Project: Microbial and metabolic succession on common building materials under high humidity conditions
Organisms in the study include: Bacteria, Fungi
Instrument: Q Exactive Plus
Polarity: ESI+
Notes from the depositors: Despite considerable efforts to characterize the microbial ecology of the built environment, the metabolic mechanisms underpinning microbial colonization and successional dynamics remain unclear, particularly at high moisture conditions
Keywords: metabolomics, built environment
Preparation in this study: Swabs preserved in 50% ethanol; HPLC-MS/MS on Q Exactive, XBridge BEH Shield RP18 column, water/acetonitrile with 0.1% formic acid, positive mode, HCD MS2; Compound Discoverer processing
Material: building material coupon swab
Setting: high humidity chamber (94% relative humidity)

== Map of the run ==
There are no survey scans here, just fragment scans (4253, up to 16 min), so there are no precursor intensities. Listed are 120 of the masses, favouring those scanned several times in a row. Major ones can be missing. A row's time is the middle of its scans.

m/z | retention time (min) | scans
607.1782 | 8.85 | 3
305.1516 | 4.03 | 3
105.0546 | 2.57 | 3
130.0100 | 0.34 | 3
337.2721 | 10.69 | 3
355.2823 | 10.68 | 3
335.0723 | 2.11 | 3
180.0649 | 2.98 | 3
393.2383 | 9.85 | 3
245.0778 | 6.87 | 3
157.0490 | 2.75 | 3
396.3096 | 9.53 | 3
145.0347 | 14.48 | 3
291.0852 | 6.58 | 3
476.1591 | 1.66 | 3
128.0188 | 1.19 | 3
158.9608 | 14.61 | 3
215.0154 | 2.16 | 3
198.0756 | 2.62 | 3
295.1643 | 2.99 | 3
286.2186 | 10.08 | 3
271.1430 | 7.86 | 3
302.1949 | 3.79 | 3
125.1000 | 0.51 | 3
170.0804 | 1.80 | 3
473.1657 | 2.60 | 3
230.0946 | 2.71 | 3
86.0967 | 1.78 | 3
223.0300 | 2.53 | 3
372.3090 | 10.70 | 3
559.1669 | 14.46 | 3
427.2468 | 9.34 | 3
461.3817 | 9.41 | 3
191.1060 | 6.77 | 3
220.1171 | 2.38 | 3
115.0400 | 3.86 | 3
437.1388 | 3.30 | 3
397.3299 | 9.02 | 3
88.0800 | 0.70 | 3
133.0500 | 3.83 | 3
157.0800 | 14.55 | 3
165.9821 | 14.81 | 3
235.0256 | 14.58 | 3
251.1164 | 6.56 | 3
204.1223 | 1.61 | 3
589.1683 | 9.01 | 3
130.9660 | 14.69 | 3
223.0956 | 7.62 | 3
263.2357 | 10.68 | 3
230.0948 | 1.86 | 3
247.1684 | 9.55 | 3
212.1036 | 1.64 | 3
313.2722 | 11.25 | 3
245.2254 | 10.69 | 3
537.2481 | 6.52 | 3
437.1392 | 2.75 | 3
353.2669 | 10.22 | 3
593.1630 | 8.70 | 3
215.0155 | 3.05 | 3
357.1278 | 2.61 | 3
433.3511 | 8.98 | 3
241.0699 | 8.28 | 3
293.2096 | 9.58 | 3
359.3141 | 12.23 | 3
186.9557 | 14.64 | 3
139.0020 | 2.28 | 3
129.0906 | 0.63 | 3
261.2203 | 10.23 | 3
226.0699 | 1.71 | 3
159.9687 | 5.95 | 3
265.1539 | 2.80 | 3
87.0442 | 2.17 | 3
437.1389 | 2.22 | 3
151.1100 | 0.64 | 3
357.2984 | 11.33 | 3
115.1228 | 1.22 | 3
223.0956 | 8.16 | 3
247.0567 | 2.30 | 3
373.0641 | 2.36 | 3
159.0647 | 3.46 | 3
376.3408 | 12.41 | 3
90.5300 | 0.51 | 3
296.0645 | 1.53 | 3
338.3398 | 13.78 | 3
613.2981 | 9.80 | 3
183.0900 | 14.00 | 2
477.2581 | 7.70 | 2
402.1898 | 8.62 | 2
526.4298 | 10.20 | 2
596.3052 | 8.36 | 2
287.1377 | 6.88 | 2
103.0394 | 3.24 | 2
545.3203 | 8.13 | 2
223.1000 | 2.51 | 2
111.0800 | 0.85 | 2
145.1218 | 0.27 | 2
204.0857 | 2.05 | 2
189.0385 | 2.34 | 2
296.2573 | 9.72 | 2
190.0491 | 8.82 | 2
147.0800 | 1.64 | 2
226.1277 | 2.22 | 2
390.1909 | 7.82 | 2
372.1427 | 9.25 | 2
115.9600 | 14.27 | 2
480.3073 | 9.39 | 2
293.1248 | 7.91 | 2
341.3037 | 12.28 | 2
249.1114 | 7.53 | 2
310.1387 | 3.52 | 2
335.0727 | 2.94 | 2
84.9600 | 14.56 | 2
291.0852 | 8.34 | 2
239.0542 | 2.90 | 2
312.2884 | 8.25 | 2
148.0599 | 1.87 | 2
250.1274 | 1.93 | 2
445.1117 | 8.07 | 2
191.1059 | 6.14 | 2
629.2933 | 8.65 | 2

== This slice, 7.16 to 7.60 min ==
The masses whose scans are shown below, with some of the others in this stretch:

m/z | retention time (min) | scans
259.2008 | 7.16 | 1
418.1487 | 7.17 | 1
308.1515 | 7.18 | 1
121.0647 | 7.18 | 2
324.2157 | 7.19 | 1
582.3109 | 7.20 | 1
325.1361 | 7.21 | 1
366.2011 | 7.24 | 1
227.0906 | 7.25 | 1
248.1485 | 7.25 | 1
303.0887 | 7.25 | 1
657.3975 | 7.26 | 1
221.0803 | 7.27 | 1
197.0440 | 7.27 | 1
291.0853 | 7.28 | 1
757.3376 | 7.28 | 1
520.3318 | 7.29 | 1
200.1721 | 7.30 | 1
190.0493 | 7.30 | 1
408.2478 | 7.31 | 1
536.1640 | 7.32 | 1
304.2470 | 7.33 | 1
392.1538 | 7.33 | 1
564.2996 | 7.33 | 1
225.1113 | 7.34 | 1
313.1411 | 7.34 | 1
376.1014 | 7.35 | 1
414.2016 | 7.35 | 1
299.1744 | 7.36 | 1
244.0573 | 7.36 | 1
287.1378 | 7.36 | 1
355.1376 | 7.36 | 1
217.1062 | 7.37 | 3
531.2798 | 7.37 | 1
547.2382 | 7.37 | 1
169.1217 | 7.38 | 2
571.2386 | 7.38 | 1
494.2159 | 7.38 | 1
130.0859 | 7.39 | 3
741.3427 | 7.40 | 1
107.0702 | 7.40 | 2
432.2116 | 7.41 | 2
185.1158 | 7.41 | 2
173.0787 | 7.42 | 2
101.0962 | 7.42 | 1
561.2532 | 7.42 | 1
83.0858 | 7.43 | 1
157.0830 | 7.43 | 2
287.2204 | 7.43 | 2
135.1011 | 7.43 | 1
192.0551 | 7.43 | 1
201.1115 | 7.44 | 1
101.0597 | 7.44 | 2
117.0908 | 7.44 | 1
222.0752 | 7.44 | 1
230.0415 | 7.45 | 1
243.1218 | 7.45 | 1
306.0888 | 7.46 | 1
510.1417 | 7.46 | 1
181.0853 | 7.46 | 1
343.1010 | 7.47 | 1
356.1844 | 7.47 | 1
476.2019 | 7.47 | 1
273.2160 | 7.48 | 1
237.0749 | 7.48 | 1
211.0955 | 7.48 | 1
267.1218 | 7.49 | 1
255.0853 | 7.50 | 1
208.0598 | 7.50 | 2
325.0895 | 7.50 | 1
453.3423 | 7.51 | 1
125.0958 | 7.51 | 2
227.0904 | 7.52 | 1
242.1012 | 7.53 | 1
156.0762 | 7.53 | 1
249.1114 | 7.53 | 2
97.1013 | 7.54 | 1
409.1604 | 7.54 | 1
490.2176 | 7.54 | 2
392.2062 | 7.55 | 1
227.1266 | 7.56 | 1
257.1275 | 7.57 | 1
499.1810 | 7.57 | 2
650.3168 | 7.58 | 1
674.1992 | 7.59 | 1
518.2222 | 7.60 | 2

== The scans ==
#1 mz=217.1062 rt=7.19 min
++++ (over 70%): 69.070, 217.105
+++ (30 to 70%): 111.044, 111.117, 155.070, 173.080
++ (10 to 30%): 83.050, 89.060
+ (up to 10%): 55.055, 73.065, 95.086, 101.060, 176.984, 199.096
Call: Assigned product ions: 173.080 C8H13O4+, 155.070 C8H11O3+, 111.117 C8H15+, 69.070 C5H9+. The ion is C10H17O5+. (p = 0.93)

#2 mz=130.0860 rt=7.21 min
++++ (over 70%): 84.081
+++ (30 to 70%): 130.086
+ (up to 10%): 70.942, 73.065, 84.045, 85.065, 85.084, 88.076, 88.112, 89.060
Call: Likely formula C6H11NO2 ([M+H]+, ion C6H12NO2+). (p = 0.95)

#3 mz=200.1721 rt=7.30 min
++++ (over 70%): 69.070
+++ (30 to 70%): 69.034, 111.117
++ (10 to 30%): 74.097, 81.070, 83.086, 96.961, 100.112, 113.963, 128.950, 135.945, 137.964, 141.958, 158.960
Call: The ion is C12H23O2+. The selected precursor is its M+1 isotope peak.

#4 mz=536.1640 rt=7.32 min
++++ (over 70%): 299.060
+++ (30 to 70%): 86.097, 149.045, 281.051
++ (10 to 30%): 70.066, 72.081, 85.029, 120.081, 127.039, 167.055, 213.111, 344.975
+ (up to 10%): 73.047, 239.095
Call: Low-mass fragments fit 149.045 C5H9O5+, 127.039 C6H7O3+, 86.097 C5H12N+, 85.029 C4H5O2+, 70.066 C4H8N+. Commonly read as 86.097 (leucine or isoleucine immonium), 70.066 (proline immonium), though other structures fit. No confident formula. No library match.

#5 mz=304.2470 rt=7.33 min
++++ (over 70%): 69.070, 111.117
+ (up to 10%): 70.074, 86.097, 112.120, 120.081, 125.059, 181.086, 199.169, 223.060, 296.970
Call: [M+NH4]+ of C16H30O4; best candidate, uncertain: 2,2,4-Trimethyl-1,3-pentadienol diisobutyrate, CC(C)C(=O)OCC(C)(C)C(OC(=O)C(C)C)C(C)C. (p = 0.65). Likely class: Carboxylic acids and derivatives.
Structure candidates for C16H30O4 [M+NH4]+, most likely first: 2,2,4-Trimethyl-1,3-pentadienol diisobutyrate, CC(C)C(=O)OCC(C)(C)C(OC(=O)C(C)C)C(C)C, p=0.65; (3-butanoyloxy-2,2,4-trimethylpentyl) butanoate, CCCC(=O)OCC(C)(C)C(OC(=O)CCC)C(C)C, p=0.04; not listed, p=0.31

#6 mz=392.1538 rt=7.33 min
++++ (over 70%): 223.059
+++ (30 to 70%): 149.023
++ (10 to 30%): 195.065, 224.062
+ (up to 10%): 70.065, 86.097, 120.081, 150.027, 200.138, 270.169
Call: Low-mass fragments fit 120.081 C8H10N+, 86.097 C5H12N+, 70.065 C4H8N+. No confident formula. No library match.

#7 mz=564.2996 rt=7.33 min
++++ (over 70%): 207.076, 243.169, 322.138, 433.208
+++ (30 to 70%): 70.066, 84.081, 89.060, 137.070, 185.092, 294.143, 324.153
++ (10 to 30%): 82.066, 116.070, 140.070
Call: Assigned ions: 433.208 C21H29N4O6+, 322.138 C15H20N3O5+, 243.169 C12H23N2O3+, 207.076 C10H11N2O3+, 84.081 C5H10N+, 70.066 C4H8N+. Tentatively CCC(C)C1NC(=O)C2CCCCN2C(=O)C2CCCN2C(=O)CC(C(=O)O)NC(=O)C2CC(CCN2)OC1=O or a related isomer (C27H41N5O8, [M+H]+). (p = 0.51).
Structure candidates for C27H41N5O8 [M+H]+, most likely first: CCC(C)C1NC(=O)C2CCCCN2C(=O)C2CCCN2C(=O)CC(C(=O)O)NC(=O)C2CC(CCN2)OC1=O, p=0.23; not listed, p=0.77

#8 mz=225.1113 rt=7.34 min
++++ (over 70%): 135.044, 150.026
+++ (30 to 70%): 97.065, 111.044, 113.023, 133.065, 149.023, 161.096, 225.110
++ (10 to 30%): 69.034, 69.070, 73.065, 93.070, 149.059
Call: Assigned product ions: 135.044 C8H7O2+, 113.023 C5H5O3+, 111.044 C6H7O2+, 97.065 C6H9O+. Likely formula C12H16O4 ([M+H]+, ion C12H17O4+). (p = 0.95)

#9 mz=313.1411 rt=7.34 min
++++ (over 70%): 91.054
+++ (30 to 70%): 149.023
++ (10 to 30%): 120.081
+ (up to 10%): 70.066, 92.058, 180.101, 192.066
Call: Low-mass fragments fit 120.081 C8H10N+, 91.054 C7H7+, 70.066 C4H8N+. Commonly read as 120.081 (phenylalanine immonium), 91.054 (benzyl or tropylium), though other structures fit. Tentative formulas, best first: C14H22ClN4O2+, score 0.18. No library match.

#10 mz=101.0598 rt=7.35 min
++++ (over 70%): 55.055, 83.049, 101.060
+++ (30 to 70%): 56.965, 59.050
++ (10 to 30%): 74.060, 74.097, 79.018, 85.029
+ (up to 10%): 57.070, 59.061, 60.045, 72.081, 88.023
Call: Likely formula C5H8O2 ([M+H]+, ion C5H9O2+). (p = 0.99).
Structure candidates for C5H8O2 [M+H]+, most likely first: Acetylacetone, CC(=O)CC(C)=O, p=0.19; 4-Oxopentanal, CC(=O)CCC=O, p=0.10; Glutaraldehyde, O=CCCCC=O, p=0.09; not listed, p=0.62

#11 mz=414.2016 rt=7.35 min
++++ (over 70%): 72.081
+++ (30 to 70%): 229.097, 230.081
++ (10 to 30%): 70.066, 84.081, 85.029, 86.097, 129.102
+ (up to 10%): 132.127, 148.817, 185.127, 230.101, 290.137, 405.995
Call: Low-mass fragments fit 129.102 C6H13N2O+, 86.097 C5H12N+, 85.029 C4H5O2+, 72.081 C4H10N+, 70.066 C4H8N+. Commonly read as 86.097 (leucine or isoleucine immonium), 70.066 (proline immonium), though other structures fit. No confident formula. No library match.

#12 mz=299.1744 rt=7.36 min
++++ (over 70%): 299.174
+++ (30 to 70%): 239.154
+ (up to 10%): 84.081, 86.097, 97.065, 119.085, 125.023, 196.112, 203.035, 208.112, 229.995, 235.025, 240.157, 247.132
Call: Peaks explained: 239.154 C16H19N2+, 208.112 C15H14N+. The ion is C18H23N2O2+. (p = 1.00)

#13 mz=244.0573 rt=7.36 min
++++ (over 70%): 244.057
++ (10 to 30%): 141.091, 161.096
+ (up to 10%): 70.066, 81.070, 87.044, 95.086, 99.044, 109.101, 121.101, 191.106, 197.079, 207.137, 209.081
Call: The ion is C11H11NNaO4+. Another ion of the same compound would help confirm this.

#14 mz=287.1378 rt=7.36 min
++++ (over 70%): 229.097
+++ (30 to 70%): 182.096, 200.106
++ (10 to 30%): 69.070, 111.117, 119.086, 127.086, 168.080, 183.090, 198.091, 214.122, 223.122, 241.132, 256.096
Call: Likely formula C16H18N2O3 ([M+H]+, ion C16H19N2O3+). (p = 0.96)

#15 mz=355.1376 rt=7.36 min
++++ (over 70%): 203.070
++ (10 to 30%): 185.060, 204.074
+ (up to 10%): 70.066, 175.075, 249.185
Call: Assigned product ions: 203.070 C12H11O3+, 185.060 C12H9O2+. Ion formula probably C17H23O8+. (p = 0.90)

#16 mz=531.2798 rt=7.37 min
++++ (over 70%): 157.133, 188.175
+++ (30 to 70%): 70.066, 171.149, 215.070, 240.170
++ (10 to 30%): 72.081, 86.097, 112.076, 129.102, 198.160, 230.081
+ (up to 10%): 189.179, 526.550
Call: Low-mass fragments fit 171.149 C9H19N2O+, 112.076 C6H10NO+, 86.097 C5H12N+, 72.081 C4H10N+, 70.066 C4H8N+. Commonly read as 70.066 (proline immonium), though other structures fit. No confident formula. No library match.

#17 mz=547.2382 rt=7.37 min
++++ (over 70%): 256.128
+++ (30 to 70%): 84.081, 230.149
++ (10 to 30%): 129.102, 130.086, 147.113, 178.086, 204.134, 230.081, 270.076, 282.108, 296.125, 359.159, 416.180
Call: Low-mass fragments fit 147.113 C6H15N2O2+, 130.086 C6H12NO2+, 84.081 C5H10N+. Commonly read as 84.081 (lysine or pipecolate immonium), though other structures fit. Tentative formulas, best first: C26H35N4O9+, score 0.08. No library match.

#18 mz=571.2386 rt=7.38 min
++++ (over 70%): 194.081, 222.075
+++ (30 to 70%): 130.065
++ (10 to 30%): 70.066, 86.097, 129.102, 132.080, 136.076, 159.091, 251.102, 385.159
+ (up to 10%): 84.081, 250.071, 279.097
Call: Likely formula C28H34N4O9 ([M+H]+, ion C28H35N4O9+). (p = 0.92).
Structure candidates for C28H34N4O9 [M+H]+, most likely first: TMC-2A, COc1c(O)cc2c(c1O)CN(C(=O)C(N)Cc1c[nH]c3ccccc13)C(C(=O)NC(CC(CO)CO)C(=O)O)C2, p=0.50; COc1cc2c(c(O)c1O)CC(C(=O)NC(CC(CO)CO)C(=O)O)N(C(=O)C(N)Cc1c[nH]c3ccccc13)C2 (in silico), p=0.04; not listed, p=0.46

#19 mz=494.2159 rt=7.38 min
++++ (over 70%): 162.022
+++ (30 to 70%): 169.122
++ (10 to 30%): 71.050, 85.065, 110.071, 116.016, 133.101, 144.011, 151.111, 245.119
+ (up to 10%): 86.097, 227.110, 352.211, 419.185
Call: Likely formula C20H35N3O9S ([M+H]+, ion C20H36N3O9S+). (p = 0.90).
Structure candidates for C20H35N3O9S [M+H]+, most likely first: NC(CCC(=O)NC(CSC(CCCCCCCO)CC(=O)O)C(=O)NCC(=O)O)C(=O)O (in silico), p=0.18; not listed, p=0.82

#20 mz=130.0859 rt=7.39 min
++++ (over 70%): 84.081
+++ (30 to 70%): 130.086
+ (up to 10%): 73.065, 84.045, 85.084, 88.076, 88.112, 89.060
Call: Assigned ions: 88.076 C4H10NO+, 84.081 C5H10N+, 84.045 C4H6NO+. The ion is C6H12NO2+. (p = 1.00)

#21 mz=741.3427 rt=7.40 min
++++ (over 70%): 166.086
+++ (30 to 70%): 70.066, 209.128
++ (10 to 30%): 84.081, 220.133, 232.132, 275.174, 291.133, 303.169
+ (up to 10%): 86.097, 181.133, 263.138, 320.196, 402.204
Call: Low-mass fragments fit 84.081 C5H10N+, 70.066 C4H8N+. Commonly read as 84.081 (lysine or pipecolate immonium), 70.066 (proline immonium), though other structures fit. No confident formula. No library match.

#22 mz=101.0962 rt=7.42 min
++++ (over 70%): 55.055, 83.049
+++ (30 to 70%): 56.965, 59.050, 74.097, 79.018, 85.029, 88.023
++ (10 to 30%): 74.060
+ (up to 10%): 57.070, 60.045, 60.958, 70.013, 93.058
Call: Losses from the precursor: C3H6 to 59.050, C2H6O to 55.055. Low-mass fragments fit 59.050 C3H7O+, 57.070 C4H9+. No confident formula. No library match.

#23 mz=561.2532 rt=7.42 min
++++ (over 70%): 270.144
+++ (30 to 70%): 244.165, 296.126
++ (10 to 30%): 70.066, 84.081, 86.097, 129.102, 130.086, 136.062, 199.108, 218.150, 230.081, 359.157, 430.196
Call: Low-mass fragments fit 136.062 C5H6N5+, 129.102 C6H13N2O+, 86.097 C5H12N+, 84.081 C5H10N+, 70.066 C4H8N+. Commonly read as 84.081 (lysine or pipecolate immonium), 70.066 (proline immonium), though other structures fit. No confident formula. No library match.

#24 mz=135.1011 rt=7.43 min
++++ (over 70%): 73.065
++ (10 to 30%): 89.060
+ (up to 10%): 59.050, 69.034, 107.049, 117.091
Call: The ion is C6H15O3+. (p = 1.00) Likely class: Organooxygen compounds.

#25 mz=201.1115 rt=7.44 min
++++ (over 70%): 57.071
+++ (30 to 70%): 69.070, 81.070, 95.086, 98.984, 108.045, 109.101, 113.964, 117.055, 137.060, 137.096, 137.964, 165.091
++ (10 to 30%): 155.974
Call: Losses from the precursor: 2 H2O to 165.091, CH2O2 + H2O to 137.096, C5H8O4 to 69.070. Low-mass fragments fit 117.055 C5H9O3+, 109.101 C8H13+, 95.086 C7H11+, 81.070 C6H9+, 69.070 C5H9+. No confident formula. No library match.

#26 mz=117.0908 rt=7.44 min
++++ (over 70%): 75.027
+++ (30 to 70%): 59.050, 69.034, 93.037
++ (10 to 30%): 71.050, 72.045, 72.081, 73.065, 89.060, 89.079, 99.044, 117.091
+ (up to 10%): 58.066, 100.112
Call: Losses from the precursor: C2H4 to 89.060, C2H6O to 71.050. The ion is C6H13O2+. Possibly formed in the source. Some main peaks are unassigned, so the spectrum may be mixed.

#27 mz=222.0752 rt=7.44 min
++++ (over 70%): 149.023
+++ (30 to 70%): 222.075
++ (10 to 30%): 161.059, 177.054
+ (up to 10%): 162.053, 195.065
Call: The ion is C11H12NO4+. (p = 0.99)

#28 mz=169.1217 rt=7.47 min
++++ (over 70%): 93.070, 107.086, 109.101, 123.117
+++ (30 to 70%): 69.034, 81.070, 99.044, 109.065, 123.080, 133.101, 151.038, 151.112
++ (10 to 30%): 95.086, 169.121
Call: The ion is C10H17O2+. (p = 1.00)

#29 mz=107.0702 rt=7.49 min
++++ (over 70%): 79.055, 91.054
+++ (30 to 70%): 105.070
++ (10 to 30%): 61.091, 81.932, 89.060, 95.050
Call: Losses from the precursor: H2O to 89.060. Likely formula C4H10O3 ([M+H]+, ion C4H11O3+).

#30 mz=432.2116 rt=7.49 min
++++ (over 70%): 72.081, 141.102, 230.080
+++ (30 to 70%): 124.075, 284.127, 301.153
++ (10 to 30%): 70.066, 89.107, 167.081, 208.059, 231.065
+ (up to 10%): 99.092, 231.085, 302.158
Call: Low-mass fragments fit 124.075 C7H10NO+, 99.092 C5H11N2+, 89.107 C4H13N2+, 72.081 C4H10N+, 70.066 C4H8N+. Commonly read as 70.066 (proline immonium), though other structures fit. No confident formula. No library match.

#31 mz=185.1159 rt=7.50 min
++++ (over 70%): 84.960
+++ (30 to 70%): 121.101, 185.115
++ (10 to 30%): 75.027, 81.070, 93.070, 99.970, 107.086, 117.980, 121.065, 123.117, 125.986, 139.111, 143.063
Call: Losses from the precursor: CH2O2 to 139.111, CH2O2 + H2O to 121.101. Peaks explained: 139.111 C9H15O+, 123.117 C9H15+, 121.101 C9H13+, 107.086 C8H11+, 93.070 C7H9+, 81.070 C6H9+. Likely formula C10H16O3 ([M+H]+, ion C10H17O3+).

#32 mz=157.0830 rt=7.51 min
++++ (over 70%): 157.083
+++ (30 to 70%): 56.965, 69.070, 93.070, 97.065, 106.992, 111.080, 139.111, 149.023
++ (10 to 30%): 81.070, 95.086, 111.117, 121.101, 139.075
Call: Ion formula probably C6H14NaO3+. A better scan would help confirm this. Some main peaks are unassigned, so the spectrum may be mixed.

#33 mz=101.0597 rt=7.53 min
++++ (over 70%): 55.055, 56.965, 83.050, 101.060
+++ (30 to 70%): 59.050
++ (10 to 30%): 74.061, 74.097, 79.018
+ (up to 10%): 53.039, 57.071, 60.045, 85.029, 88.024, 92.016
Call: Losses from the precursor: H2O to 83.050, C2H2O to 59.050, CH2O2 to 55.055. Likely formula C5H8O2 ([M+H]+, ion C5H9O2+). A better scan would help confirm this. (p = 0.89).
Structure candidates for C5H8O2 [M+H]+, most likely first: Acetylacetone, CC(=O)CC(C)=O, p=0.31; Gamma-Valerolactone, CC1CCC(=O)O1, p=0.04; 3,3-Dimethylacrylic acid, CC(C)=CC(=O)O, p=0.03; Glutaraldehyde, O=CCCCC=O, p=0.03; Tiglic acid, CC=C(C)C(=O)O, p=0.03; not listed, p=0.56

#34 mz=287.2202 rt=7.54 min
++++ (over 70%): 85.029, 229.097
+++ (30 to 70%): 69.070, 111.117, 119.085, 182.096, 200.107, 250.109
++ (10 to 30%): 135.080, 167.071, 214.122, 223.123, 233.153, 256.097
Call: Assigned ions: 85.029 C4H5O2+, 69.070 C5H9+. Ion formula probably C16H31O4+.

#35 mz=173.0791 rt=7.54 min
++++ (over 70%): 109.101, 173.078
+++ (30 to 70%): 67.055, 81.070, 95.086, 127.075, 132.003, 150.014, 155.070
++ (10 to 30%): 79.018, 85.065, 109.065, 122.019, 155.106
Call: Losses from the precursor: H2O to 155.070, CH2O2 to 127.075. Low-mass fragments fit 155.070 C8H11O3+, 127.075 C7H11O2+, 109.065 C7H9O+, 95.086 C7H11+, 85.065 C5H9O+. No confident formula. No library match.

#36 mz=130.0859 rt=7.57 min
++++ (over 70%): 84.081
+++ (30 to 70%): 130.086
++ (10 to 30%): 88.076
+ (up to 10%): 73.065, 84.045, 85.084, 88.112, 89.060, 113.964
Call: Fragments: 88.076 C4H10NO+, 84.081 C5H10N+. The ion is C6H12NO2+. (p = 1.00)

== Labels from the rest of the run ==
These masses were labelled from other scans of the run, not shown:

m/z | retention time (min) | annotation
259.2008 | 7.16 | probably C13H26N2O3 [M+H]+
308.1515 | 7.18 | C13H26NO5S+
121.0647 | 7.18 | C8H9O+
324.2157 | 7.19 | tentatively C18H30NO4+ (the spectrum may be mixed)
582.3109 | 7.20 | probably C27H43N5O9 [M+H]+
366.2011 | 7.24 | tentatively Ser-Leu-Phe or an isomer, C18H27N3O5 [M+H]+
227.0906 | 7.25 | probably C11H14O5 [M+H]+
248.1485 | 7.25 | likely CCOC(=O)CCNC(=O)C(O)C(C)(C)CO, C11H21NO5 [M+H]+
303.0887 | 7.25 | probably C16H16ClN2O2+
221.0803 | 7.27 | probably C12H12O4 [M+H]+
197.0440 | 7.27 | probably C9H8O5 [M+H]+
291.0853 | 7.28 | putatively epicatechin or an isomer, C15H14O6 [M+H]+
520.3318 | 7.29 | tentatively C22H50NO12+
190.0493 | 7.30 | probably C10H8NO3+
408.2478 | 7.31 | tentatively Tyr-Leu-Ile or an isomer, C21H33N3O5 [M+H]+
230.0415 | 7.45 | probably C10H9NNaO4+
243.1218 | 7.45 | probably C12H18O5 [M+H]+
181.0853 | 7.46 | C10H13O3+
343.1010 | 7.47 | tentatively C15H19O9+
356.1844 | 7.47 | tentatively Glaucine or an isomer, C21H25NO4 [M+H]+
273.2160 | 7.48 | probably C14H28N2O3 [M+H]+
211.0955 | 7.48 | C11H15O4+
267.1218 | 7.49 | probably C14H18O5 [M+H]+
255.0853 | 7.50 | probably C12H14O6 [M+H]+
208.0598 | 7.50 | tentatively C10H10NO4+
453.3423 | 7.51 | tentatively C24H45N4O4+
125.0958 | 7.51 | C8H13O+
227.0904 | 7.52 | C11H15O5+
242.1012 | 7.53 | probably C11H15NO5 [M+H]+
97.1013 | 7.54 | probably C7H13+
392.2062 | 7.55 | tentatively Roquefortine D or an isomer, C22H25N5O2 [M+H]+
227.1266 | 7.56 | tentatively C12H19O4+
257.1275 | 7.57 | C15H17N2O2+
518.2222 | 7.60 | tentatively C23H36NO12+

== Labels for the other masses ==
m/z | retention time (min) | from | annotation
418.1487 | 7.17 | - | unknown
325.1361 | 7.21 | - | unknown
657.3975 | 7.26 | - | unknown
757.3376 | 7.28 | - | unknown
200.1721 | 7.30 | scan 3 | perhaps an isotope peak of C12H23O2+
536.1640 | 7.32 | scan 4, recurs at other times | unknown (perhaps background, or a peak's tail)
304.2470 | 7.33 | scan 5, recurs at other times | tentatively 2,2,4-Trimethyl-1,3-pentadienol diisobutyrate, C16H30O4 [M+NH4]+, usually a lab contaminant (perhaps background, or a peak's tail)
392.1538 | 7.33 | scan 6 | unknown
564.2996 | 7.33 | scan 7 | tentatively CCC(C)C1NC(=O)C2CCCCN2C(=O)C2CCCN2C(=O)CC(C(=O)O)NC(=O)C2CC(CCN2)OC1=O or an isomer, C27H41N5O8 [M+H]+
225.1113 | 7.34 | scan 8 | probably C12H16O4 [M+H]+
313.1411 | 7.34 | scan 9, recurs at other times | unknown (perhaps background, or a peak's tail)
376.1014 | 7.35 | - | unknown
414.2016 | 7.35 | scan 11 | unknown
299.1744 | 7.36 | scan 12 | C18H23N2O2+
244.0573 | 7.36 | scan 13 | probably C11H11NNaO4+
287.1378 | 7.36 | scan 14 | probably C16H18N2O3 [M+H]+
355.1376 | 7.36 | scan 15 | tentatively C17H23O8+
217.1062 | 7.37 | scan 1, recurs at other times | C10H17O5+ (perhaps background, or a peak's tail)
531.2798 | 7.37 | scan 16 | unknown
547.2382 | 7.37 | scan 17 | unknown
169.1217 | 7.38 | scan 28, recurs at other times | C10H17O2+ (perhaps background, or a peak's tail)
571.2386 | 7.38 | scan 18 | probably C28H34N4O9 [M+H]+
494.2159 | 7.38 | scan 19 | probably C20H35N3O9S [M+H]+
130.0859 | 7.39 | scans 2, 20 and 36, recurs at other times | probably C6H11NO2 [M+H]+ (perhaps background, or a peak's tail)
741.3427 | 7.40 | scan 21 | unknown
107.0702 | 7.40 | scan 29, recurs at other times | probably C4H10O3 [M+H]+ (perhaps background, or a peak's tail)
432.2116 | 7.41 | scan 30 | unknown
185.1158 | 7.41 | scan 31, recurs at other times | probably C10H16O3 [M+H]+ (perhaps background, or a peak's tail)
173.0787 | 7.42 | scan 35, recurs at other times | unknown (perhaps background, or a peak's tail)
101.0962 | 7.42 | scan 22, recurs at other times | unknown (perhaps background, or a peak's tail)
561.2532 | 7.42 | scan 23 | unknown
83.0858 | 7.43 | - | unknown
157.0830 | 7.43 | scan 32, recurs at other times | tentatively C6H14NaO3+ (the spectrum may be mixed) (perhaps background, or a peak's tail)
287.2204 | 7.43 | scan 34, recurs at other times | tentatively C16H31O4+ (perhaps background, or a peak's tail)
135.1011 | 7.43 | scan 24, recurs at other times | C6H15O3+ (perhaps background, or a peak's tail)
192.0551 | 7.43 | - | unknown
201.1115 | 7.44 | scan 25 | unknown
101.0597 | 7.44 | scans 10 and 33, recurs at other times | probably C5H8O2 [M+H]+ (perhaps background, or a peak's tail)
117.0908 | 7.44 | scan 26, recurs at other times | probably C6H13O2+ (the spectrum may be mixed) (perhaps background, or a peak's tail)
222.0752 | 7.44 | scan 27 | C11H12NO4+
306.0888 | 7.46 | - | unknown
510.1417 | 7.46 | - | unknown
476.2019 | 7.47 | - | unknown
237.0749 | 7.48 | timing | probably [M+H-H2O]+ of the molecule that gives 255.0853 (C12H14O6)
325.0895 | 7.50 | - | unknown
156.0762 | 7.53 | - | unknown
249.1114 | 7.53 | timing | probably [M+H-H2O]+ of the molecule that gives 267.1218 (C14H18O5)
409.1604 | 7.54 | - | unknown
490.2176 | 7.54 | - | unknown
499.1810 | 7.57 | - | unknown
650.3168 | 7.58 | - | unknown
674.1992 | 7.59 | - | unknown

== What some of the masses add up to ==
- At 7.49 min, 2 masses probably come from one molecule, C14H18O5: 267.1218 [M+H]+ and 249.1114 [M+H-H2O]+.
- At 7.50 min, 2 masses probably come from one molecule, C12H14O6: 255.0853 [M+H]+ and 237.0749 [M+H-H2O]+.